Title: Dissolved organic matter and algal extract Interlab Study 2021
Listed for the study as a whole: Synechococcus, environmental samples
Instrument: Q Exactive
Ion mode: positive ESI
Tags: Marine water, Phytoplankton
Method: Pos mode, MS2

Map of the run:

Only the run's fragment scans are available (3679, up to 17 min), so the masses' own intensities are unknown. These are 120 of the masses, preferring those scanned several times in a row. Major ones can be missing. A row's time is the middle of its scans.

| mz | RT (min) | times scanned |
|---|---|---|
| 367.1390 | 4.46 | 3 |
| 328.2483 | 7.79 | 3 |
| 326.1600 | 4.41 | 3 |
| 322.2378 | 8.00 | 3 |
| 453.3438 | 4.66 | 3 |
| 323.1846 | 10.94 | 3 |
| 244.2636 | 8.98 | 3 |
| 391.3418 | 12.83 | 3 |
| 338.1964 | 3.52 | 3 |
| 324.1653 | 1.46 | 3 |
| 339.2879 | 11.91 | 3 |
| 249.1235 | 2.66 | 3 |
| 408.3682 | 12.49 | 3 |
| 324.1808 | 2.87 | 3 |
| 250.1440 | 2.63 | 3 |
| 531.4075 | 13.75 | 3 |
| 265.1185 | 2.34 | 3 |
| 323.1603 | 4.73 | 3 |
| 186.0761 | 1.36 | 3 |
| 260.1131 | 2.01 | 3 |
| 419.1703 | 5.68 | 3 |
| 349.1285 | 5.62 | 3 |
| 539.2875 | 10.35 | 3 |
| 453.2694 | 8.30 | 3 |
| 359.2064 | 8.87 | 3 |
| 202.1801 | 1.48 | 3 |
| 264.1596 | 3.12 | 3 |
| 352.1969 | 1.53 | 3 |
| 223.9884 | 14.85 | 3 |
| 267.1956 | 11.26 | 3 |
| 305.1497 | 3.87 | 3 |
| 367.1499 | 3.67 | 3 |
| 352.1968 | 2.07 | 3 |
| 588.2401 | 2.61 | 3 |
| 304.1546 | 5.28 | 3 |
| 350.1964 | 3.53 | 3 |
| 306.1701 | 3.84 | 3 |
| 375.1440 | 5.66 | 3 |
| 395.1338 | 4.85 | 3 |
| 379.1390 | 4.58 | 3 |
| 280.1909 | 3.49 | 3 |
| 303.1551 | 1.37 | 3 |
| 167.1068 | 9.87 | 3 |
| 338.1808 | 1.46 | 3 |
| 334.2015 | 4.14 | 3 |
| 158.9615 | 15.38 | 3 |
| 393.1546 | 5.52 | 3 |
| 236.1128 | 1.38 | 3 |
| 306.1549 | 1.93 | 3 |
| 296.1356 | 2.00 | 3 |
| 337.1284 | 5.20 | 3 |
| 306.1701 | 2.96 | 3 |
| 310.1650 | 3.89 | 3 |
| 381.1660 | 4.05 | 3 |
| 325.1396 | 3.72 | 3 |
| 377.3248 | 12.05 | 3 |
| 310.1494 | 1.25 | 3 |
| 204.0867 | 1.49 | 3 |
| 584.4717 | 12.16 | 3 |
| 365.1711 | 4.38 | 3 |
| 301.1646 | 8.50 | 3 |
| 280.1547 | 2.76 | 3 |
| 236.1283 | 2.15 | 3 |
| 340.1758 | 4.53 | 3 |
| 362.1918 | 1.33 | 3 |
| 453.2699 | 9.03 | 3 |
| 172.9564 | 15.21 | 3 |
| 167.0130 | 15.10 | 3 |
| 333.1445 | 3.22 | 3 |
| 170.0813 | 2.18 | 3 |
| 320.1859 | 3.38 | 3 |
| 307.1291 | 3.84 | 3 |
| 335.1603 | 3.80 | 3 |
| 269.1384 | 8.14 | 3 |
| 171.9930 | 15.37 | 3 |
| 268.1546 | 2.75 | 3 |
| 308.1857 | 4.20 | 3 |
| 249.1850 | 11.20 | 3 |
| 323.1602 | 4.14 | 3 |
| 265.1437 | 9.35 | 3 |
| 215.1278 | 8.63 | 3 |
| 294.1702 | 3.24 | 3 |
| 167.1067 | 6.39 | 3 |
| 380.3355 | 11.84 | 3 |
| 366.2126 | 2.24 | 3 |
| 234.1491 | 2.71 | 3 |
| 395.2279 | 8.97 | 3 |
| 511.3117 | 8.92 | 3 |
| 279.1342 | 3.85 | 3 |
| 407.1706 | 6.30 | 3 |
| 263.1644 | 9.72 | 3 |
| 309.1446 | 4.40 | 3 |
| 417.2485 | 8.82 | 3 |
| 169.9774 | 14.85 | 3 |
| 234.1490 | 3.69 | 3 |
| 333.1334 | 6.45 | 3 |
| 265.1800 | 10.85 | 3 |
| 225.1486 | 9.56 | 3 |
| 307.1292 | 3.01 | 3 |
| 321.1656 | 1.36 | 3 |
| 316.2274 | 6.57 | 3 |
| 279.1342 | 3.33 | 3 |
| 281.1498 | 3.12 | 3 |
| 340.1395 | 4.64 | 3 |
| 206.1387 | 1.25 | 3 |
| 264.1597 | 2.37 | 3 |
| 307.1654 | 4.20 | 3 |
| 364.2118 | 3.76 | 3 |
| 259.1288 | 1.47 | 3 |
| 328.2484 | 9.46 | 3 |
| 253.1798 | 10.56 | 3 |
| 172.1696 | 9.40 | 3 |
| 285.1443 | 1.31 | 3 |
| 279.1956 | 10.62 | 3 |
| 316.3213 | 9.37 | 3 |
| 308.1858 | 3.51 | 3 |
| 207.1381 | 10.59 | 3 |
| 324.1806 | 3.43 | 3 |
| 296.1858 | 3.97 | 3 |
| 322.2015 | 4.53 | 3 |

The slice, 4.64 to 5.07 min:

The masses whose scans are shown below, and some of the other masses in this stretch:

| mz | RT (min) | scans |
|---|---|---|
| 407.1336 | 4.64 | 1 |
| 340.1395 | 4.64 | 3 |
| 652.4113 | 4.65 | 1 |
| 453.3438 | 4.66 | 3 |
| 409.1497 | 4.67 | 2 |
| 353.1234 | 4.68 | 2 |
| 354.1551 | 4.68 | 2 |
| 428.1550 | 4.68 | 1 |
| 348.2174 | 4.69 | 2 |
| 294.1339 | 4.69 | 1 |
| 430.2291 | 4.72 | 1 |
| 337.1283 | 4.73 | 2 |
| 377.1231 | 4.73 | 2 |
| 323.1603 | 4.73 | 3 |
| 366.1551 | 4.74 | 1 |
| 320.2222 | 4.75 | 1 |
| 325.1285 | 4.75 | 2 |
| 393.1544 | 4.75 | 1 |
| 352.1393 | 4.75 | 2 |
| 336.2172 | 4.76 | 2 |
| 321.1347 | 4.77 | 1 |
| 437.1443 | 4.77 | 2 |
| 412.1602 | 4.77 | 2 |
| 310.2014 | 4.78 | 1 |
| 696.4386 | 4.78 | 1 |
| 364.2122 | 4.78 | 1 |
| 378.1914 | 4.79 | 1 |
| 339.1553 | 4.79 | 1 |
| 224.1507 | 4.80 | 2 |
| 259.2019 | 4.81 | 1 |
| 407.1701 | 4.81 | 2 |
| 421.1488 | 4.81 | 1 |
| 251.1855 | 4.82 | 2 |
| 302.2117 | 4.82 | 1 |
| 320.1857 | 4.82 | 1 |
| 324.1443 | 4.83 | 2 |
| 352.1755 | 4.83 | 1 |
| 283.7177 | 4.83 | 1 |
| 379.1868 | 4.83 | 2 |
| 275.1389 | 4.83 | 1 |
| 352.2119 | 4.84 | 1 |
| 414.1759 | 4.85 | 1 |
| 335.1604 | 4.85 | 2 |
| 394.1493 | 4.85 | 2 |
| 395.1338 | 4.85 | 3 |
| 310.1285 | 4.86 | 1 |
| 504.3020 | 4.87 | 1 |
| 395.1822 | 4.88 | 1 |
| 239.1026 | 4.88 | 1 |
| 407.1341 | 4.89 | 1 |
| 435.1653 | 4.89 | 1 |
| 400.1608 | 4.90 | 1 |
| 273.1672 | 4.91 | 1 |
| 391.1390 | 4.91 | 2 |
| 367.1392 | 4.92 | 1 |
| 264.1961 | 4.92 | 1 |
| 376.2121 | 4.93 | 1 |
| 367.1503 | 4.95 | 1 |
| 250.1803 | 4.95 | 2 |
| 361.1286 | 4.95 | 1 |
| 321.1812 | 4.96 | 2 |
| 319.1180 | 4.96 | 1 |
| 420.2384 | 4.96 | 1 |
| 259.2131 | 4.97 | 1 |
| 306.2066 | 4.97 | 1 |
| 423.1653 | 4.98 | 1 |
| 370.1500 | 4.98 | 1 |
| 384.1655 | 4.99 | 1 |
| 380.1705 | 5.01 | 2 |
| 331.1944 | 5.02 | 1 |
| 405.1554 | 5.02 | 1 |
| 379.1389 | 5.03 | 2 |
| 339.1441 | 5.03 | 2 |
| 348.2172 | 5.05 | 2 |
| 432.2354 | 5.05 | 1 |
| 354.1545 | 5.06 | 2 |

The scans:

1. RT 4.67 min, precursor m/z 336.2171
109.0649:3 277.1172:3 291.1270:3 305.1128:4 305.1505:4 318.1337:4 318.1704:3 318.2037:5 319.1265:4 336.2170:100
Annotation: The ion is C19H30NO4+.

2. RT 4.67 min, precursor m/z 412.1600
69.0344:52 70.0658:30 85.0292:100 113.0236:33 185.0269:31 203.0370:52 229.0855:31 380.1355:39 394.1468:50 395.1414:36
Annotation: The ion is C19H26NO9+. Estimated probability 0.99.
Fragment ions: m/z 380.1355 C18H22NO8+ (loss of CH4O); m/z 113.0236 C5H5O3+; m/z 85.0292 C4H5O2+; m/z 69.0344 C4H5O+

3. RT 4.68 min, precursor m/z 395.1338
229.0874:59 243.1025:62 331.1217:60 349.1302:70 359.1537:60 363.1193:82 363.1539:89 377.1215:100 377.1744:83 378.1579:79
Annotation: Tentative composition C19H23O9+. Estimated probability 0.68.
Fragment ions: m/z 349.1302 C18H21O7+ (loss of CH2O2); m/z 243.1025 C15H15O3+; m/z 229.0874 C14H13O3+

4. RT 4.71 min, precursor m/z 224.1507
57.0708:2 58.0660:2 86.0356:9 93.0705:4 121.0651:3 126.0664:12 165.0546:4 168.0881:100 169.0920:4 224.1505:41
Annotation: C10H18N5O+; most likely C10H17N5O as [M+H]+. No structure assigned. Estimated probability 0.97.
Possible structures for C10H17N5O [M+H]+ (probability): CC(C)(C)Nc1nc(NC2CC2)nc(=O)[nH]1 0.49; C=CCOc1nc(N)nc(NC(C)(C)C)n1 (in silico) 0.04; other 0.47
Fragment ions: m/z 224.1505 C10H18N5O+ (precursor); m/z 168.0881 C6H10N5O+ (loss of C4H8); m/z 126.0664 C5H8N3O+ (loss of C5H10N2)

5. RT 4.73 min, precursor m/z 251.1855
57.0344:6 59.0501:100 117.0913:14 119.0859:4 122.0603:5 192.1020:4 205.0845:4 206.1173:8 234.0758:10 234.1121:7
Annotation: [M+H]+ of C12H26O5; best candidate, uncertain: Tetrapropylene glycol, CC(O)COC(C)COC(C)COC(C)CO. Estimated probability 0.51. Class: Organooxygen compounds.
Possible structures for C12H26O5 [M+H]+ (probability): Tetrapropylene glycol, CC(O)COC(C)COC(C)COC(C)CO 0.51; CC(O)COC(C)COCC(C)OCC(C)O 0.05; other 0.44
Fragment ions: m/z 119.0859 C9H11+; m/z 117.0913 C6H13O2+; m/z 59.0501 C3H7O+; m/z 57.0344 C3H5O+

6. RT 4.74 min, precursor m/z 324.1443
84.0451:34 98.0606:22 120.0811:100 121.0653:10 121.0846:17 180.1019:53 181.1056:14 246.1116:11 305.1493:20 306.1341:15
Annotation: C16H22NO6+; most likely C16H21NO6 as [M+H]+. No structure assigned. Estimated probability 0.91. Class: Carboxylic acids and derivatives.
Fragment ions: m/z 306.1341 C16H20NO5+ (loss of H2O); m/z 180.1019 C10H14NO2+; m/z 121.0653 C8H9O+; m/z 120.0811 C8H10N+; m/z 98.0606 C5H8NO+; m/z 84.0451 C4H6NO+

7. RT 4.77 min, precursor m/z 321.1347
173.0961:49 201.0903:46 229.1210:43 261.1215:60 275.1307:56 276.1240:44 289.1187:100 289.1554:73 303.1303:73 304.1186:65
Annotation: Tentative composition C17H21O6+. A better scan would help confirm this.

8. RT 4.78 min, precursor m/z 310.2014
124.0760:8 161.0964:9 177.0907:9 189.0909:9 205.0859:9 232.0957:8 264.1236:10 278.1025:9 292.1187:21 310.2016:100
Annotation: C17H28NO4+; most likely C17H27NO4 as [M+H]+. No structure assigned.

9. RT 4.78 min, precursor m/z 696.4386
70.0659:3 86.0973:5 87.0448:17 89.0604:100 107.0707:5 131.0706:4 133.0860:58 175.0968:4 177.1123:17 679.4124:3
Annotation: Likely HO-PEG15-OH, OCCOCCOCCOCCOCCOCCOCCOCCOCCOCCOCCOCCOCCOCCOCCO (C30H62O16, [M+NH4]+). Estimated probability 0.87. Class: Organooxygen compounds.
Possible structures for C30H62O16 [M+NH4]+ (probability): HO-PEG15-OH, OCCOCCOCCOCCOCCOCCOCCOCCOCCOCCOCCOCCOCCOCCOCCO 0.87; other 0.13
Fragment ions: m/z 177.1123 C8H17O4+ (piece *CCOCCOCCOCCO); m/z 131.0706 C6H11O3+; m/z 107.0707 C4H11O3+ (piece *OCCOCCO); m/z 89.0604 C4H9O2+ (piece *CCOCCO); m/z 87.0448 C4H7O2+

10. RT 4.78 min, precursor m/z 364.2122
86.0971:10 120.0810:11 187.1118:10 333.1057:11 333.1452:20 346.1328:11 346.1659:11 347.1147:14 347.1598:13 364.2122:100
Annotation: Reads as calcium adduct ion (CaC14H34N3O5+). Estimated probability 0.62.

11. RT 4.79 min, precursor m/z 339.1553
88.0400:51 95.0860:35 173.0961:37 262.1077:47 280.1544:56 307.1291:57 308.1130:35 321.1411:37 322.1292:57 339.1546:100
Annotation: Tentative composition C16H23N2O6+. Estimated probability 0.72.
Fragment ions: m/z 339.1546 C16H23N2O6+ (precursor); m/z 322.1292 C16H20NO6+ (loss of NH3); m/z 308.1130 C15H18NO6+ (loss of CH5N); m/z 307.1291 C15H19N2O5+ (loss of CH4O); m/z 280.1544 C15H22NO4+ (loss of CHNO2); m/z 262.1077 C14H16NO4+ (loss of C2H7NO2); m/z 173.0961 C12H13O+; m/z 95.0860 C7H11+; m/z 88.0400 C3H6NO2+

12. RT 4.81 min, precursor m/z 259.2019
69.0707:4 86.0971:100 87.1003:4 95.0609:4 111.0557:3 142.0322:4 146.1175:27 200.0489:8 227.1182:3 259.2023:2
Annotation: [M+H]+ of C13H26N2O3; a weak lead is Leu-leu-ome, COC(=O)C(CC(C)C)NC(=O)C(N)CC(C)C or something close to it. Estimated probability 0.51. Class: Carboxylic acids and derivatives.
Fragment ions: m/z 259.2023 C13H27N2O3+ (precursor); m/z 146.1175 C7H16NO2+; m/z 95.0609 C5H7N2+; m/z 86.0971 C5H12N+

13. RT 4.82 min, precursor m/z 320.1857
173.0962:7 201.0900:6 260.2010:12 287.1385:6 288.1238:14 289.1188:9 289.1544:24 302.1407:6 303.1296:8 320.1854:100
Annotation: Tentative composition C18H26NO4+. Estimated probability 0.72.
Fragment ions: m/z 320.1854 C18H26NO4+ (precursor); m/z 173.0962 C12H13O+

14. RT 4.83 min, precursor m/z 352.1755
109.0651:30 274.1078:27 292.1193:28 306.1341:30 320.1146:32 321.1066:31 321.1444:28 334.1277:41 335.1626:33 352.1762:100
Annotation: Tentative composition C18H26NO6+. Estimated probability 0.82.
Fragment ions: m/z 352.1762 C18H26NO6+ (precursor); m/z 306.1341 C16H20NO5+ (loss of C2H6O); m/z 292.1193 C15H18NO5+ (loss of C3H8O); m/z 274.1078 C15H16NO4+; m/z 109.0651 C7H9O+

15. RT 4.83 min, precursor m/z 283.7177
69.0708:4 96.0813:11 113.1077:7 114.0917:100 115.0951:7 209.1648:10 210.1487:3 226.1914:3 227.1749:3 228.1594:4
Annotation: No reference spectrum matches. No confident formula.

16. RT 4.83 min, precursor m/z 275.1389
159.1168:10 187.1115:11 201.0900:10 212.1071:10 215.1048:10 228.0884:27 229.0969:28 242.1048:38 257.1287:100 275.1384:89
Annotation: C15H19N2O3+; most likely C15H18N2O3 as [M+H]+. No structure assigned. Estimated probability 0.86.
Fragment ions: m/z 275.1384 C15H19N2O3+ (precursor); m/z 257.1287 C15H17N2O2+ (loss of H2O); m/z 242.1048 C14H14N2O2+•; m/z 229.0969 C13H13N2O2+ (loss of C2H6O); m/z 212.1071 C14H14NO+ (loss of CH5NO2); m/z 187.1115 C13H15O+ (loss of C2H4N2O2); m/z 159.1168 C12H15+

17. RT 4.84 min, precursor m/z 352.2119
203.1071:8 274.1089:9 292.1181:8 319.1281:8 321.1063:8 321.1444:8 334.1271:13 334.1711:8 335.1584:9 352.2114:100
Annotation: Tentative composition C19H30NO5+.

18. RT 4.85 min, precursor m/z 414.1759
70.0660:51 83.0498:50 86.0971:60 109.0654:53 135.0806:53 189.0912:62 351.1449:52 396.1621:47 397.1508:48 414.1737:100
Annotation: The ion is C19H28NO9+. Estimated probability 1.00.
Fragment ions: m/z 414.1737 C19H28NO9+ (precursor); m/z 397.1508 C19H25O9+ (loss of NH3); m/z 351.1449 C18H23O7+ (loss of CH5NO2); m/z 189.0912 C12H13O2+; m/z 135.0806 C9H11O+; m/z 109.0654 C7H9O+; m/z 83.0498 C5H7O+

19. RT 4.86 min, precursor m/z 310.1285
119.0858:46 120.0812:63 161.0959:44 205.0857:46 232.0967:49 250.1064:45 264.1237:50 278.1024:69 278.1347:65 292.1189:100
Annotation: C15H20NO6+; most likely C15H19NO6 as [M+H]+. No structure assigned. Estimated probability 0.83.
Fragment ions: m/z 292.1189 C15H18NO5+ (loss of H2O); m/z 278.1024 C14H16NO5+ (loss of CH4O); m/z 264.1237 C14H18NO4+ (loss of CH2O2); m/z 232.0967 C13H14NO3+ (loss of C2H6O3); m/z 205.0857 C12H13O3+; m/z 161.0959 C11H13O+; m/z 120.0812 C8H10N+; m/z 119.0858 C9H11+

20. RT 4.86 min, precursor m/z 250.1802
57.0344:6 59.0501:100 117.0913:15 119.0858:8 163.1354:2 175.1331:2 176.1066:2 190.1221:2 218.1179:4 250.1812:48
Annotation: The ion is C15H24NO2+. Estimated probability 0.99.
Fragment ions: m/z 250.1812 C15H24NO2+ (precursor); m/z 119.0858 C9H11+; m/z 117.0913 C6H13O2+; m/z 59.0501 C3H7O+; m/z 57.0344 C3H5O+

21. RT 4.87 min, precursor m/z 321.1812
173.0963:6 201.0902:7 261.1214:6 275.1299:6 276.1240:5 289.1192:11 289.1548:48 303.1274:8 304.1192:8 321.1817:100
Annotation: Tentative composition C17H25N2O4+. A better scan would help confirm this. Estimated probability 0.73.
Fragment ions: m/z 321.1817 C17H25N2O4+ (precursor); m/z 289.1548 C16H21N2O3+ (loss of CH4O); m/z 276.1240 C15H18NO4+ (loss of C2H7N); m/z 173.0963 C12H13O+

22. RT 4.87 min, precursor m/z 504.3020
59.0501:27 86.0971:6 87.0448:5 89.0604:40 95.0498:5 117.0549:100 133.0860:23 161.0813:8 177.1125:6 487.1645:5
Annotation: Likely COC(=O)COCCOCCOCCOCCOCCOCCOCCOCCOCCO (C21H42O12, [M+NH4]+). Estimated probability 0.75. Class: Carboxylic acids and derivatives.
Possible structures for C21H42O12 [M+NH4]+ (probability): COC(=O)COCCOCCOCCOCCOCCOCCOCCOCCOCCO 0.75; other 0.25
Fragment ions: m/z 177.1125 C8H17O4+ (piece *CCOCCOCCOCCO); m/z 161.0813 C7H13O4+; m/z 117.0549 C5H9O3+; m/z 95.0498 C6H7O+; m/z 89.0604 C4H9O2+ (piece *CCOCCO); m/z 87.0448 C4H7O2+; m/z 59.0501 C3H7O+

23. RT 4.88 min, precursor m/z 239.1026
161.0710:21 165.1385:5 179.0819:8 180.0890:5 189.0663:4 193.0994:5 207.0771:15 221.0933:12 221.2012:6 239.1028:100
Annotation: The ion is C11H15N2O4+. Estimated probability 1.00.
Fragment ions: m/z 239.1028 C11H15N2O4+ (precursor); m/z 221.0933 C11H13N2O3+ (loss of H2O); m/z 207.0771 C10H11N2O3+ (loss of CH4O); m/z 189.0663 C10H9N2O2+; m/z 180.0890 C9H12N2O2+•; m/z 179.0819 C9H11N2O2+ (loss of C2H4O2); m/z 161.0710 C9H9N2O+ (loss of C2H6O3)

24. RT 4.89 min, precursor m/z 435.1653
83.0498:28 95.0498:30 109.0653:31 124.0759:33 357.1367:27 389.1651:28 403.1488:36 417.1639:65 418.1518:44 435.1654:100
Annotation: C22H27O9+; most likely C22H26O9 as [M+H]+. No structure assigned. Estimated probability 0.86.
Fragment ions: m/z 435.1654 C22H27O9+ (precursor); m/z 109.0653 C7H9O+; m/z 95.0498 C6H7O+; m/z 83.0498 C5H7O+

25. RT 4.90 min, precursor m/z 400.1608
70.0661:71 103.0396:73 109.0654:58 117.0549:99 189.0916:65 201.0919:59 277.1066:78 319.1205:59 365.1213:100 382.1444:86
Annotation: Tentative composition C18H26NO9+. Estimated probability 0.53.
Fragment ions: m/z 201.0919 C13H13O2+; m/z 189.0916 C12H13O2+; m/z 117.0549 C5H9O3+; m/z 109.0654 C7H9O+; m/z 103.0396 C4H7O3+

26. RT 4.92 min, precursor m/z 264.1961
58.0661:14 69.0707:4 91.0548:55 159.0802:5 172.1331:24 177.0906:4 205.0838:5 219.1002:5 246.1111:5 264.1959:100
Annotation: C16H26NO2+; most likely C16H26NO2 as [M]+. No structure assigned. Estimated probability 0.87. Class: Benzene and substituted derivatives.
Fragment ions: m/z 264.1959 C16H26NO2+ (precursor); m/z 177.0906 C11H13O2+ (loss of C5H13N); m/z 172.1331 C9H18NO2+ (loss of C7H8); m/z 91.0548 C7H7+; m/z 69.0707 C5H9+; m/z 58.0661 C3H8N+

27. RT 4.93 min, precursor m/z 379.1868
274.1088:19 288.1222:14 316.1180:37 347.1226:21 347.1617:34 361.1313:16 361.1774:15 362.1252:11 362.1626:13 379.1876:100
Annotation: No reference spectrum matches. No confident formula. Losses from the precursor: H2O to 361.1774, CH4O to 347.1617.

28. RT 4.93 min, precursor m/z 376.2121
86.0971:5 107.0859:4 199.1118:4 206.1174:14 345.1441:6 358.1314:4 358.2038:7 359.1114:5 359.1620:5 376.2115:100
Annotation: Tentative composition C21H30NO5+. Estimated probability 0.83.
Possible structures for C21H29NO5 [M+H]+ (probability): CC12CCC(=O)C=C1CCC1C2CCC2(C)C(O)CC(=NOCC(=O)O)C12 0.04; CC12CCC(=O)C=C1CCC1C2CCC2(C)C(=NOOCC(=O)O)CCC12 0.04; CC(=O)C1CCC2C3CCC4=CC(=O)CCC4(C)C3CCC12CO[N+](=O)[O-] 0.04; other 0.88
Fragment ions: m/z 376.2115 C21H30NO5+ (precursor); m/z 358.2038 C21H28NO4+ (loss of H2O); m/z 206.1174 C12H16NO2+; m/z 199.1118 C14H15O+; m/z 107.0859 C8H11+; m/z 86.0971 C5H12N+

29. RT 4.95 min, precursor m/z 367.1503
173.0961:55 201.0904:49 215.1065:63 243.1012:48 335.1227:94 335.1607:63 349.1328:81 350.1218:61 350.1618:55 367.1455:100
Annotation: Tentative composition C17H23N2O7+. This ion alone may not settle the call. Estimated probability 0.57.
Fragment ions: m/z 215.1065 C14H15O2+; m/z 173.0961 C12H13O+

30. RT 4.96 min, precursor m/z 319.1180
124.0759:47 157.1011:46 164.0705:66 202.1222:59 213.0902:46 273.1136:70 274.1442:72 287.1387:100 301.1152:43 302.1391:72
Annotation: Tentative composition C17H19O6+. May be an in-source fragment.

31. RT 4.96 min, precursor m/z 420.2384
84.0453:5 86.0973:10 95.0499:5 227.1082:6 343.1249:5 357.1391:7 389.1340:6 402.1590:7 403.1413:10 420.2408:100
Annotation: Tentative composition C23H34NO6+. Estimated probability 0.89.
Fragment ions: m/z 420.2408 C23H34NO6+ (precursor); m/z 227.1082 C15H15O2+; m/z 95.0499 C6H7O+; m/z 86.0973 C5H12N+; m/z 84.0453 C4H6NO+

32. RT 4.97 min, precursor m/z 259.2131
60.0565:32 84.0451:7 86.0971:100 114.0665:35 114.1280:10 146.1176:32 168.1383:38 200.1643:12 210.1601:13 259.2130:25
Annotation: Ion C12H27N4O2+; neutral C12H26N4O2, RDBE 2; structure open.
Fragment ions: m/z 259.2130 C12H27N4O2+ (precursor); m/z 210.1601 C11H20N3O+; m/z 200.1643 C11H22NO2+ (loss of CH5N3); m/z 168.1383 C10H18NO+ (loss of C2H9N3O); m/z 146.1176 C7H16NO2+; m/z 114.1280 C7H16N+; m/z 114.0665 C4H8N3O+; m/z 86.0971 C5H12N+; m/z 84.0451 C4H6NO+

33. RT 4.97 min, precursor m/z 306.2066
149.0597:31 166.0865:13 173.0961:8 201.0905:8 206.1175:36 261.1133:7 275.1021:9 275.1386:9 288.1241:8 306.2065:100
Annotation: C18H28NO3+; most likely C18H27NO3 as [M+H]+. No structure assigned. Estimated probability 0.73.
Fragment ions: m/z 306.2065 C18H28NO3+ (precursor); m/z 206.1175 C12H16NO2+; m/z 173.0961 C12H13O+; m/z 166.0865 C9H12NO2+; m/z 149.0597 C9H9O2+

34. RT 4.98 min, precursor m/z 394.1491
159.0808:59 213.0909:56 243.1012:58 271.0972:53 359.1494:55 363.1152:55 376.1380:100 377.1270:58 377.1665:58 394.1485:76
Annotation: Tentative composition C19H24NO8+. This ion alone may not settle the call. Estimated probability 0.51.
Fragment ions: m/z 394.1485 C19H24NO8+ (precursor); m/z 271.0972 C16H15O4+; m/z 213.0909 C14H13O2+; m/z 159.0808 C11H11O+

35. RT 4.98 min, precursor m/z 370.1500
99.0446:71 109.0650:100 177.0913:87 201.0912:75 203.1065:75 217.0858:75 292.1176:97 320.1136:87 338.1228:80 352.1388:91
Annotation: The ion is C17H24NO8+. Estimated probability 1.00.
Fragment ions: m/z 352.1388 C17H22NO7+ (loss of H2O); m/z 320.1136 C16H18NO6+; m/z 217.0858 C13H13O3+; m/z 203.1065 C13H15O2+; m/z 201.0912 C13H13O2+; m/z 177.0913 C11H13O2+; m/z 109.0650 C7H9O+; m/z 99.0446 C5H7O2+

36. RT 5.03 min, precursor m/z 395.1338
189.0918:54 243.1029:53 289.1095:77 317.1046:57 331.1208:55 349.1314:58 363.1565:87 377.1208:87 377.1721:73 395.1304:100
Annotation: Tentative composition C19H23O9+. Estimated probability 0.70.
Fragment ions: m/z 395.1304 C19H23O9+ (precursor); m/z 243.1029 C15H15O3+; m/z 189.0918 C12H13O2+

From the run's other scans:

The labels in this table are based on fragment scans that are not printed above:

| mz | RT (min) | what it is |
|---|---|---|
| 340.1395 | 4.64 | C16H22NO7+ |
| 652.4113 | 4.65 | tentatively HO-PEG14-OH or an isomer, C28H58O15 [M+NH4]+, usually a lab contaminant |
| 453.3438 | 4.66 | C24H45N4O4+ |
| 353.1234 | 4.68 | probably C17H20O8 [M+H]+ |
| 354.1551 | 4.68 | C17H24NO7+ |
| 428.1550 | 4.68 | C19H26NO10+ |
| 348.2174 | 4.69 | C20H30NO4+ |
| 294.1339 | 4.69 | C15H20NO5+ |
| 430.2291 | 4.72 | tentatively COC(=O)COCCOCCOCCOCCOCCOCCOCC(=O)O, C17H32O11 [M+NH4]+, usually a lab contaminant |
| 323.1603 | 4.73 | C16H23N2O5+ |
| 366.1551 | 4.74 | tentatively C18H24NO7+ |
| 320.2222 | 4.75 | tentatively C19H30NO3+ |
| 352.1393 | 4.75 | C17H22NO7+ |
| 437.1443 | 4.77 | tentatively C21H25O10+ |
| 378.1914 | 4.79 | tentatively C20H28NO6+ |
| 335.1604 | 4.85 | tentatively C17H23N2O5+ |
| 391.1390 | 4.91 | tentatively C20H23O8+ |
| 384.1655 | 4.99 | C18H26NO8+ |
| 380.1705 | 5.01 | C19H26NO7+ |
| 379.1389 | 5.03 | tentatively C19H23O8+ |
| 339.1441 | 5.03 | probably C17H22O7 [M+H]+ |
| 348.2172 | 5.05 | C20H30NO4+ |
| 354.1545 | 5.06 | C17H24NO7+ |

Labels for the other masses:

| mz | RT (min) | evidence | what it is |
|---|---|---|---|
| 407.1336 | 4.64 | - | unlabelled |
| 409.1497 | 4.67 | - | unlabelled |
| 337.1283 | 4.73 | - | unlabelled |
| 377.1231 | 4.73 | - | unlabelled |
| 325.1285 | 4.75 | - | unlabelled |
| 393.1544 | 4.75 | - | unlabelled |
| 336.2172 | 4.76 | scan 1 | probably C19H30NO4+ |
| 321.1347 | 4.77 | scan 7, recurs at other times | tentatively C17H21O6+ (perhaps background, or a peak's tail) |
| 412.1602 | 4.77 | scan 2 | C19H26NO9+ |
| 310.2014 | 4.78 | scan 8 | probably C17H27NO4 [M+H]+ |
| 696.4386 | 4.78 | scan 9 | likely HO-PEG15-OH, C30H62O16 [M+NH4]+, usually a lab contaminant |
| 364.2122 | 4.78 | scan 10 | probably a calcium adduct ion |
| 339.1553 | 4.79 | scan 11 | tentatively C16H23N2O6+ |
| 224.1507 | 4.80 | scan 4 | probably C10H17N5O [M+H]+ |
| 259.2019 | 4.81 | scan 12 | tentatively Leu-leu-ome or an isomer, C13H26N2O3 [M+H]+ |
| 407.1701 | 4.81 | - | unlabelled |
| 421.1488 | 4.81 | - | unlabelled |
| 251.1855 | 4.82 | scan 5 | tentatively Tetrapropylene glycol, C12H26O5 [M+H]+, usually a lab contaminant |
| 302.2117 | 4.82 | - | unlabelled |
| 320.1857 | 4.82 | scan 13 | tentatively C18H26NO4+ |
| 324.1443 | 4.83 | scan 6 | probably C16H21NO6 [M+H]+ |
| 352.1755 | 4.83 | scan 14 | tentatively C18H26NO6+ |
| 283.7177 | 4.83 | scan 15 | unlabelled |
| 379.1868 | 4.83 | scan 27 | unlabelled |
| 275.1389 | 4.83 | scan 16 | probably C15H18N2O3 [M+H]+ |
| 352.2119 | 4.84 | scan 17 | tentatively C19H30NO5+ |
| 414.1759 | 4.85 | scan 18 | C19H28NO9+ |
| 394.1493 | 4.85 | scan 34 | tentatively C19H24NO8+ |
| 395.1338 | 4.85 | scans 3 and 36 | tentatively C19H23O9+ |
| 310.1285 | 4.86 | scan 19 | probably C15H19NO6 [M+H]+ |
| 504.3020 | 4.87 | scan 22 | likely COC(=O)COCCOCCOCCOCCOCCOCCOCCOCCOCCO, C21H42O12 [M+NH4]+, usually a lab contaminant |
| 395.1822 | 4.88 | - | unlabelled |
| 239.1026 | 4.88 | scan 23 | C11H15N2O4+ |
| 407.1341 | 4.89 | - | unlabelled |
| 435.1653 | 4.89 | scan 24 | probably C22H26O9 [M+H]+ |
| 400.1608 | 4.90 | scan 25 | tentatively C18H26NO9+ |
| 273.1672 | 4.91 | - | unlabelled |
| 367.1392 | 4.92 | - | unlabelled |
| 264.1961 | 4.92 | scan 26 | probably C16H26NO2 [M]+ |
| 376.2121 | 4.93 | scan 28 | tentatively C21H30NO5+ |
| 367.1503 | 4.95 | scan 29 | tentatively C17H23N2O7+ |
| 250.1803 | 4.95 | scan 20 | C15H24NO2+ |
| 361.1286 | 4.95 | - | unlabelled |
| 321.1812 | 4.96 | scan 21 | tentatively C17H25N2O4+ |
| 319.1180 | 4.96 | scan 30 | tentatively C17H19O6+ |
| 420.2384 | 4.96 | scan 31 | tentatively C23H34NO6+ |
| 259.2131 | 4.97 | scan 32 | C12H27N4O2+ |
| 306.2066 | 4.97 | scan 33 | probably C18H27NO3 [M+H]+ |
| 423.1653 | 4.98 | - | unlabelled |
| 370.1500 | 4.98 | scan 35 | C17H24NO8+ |
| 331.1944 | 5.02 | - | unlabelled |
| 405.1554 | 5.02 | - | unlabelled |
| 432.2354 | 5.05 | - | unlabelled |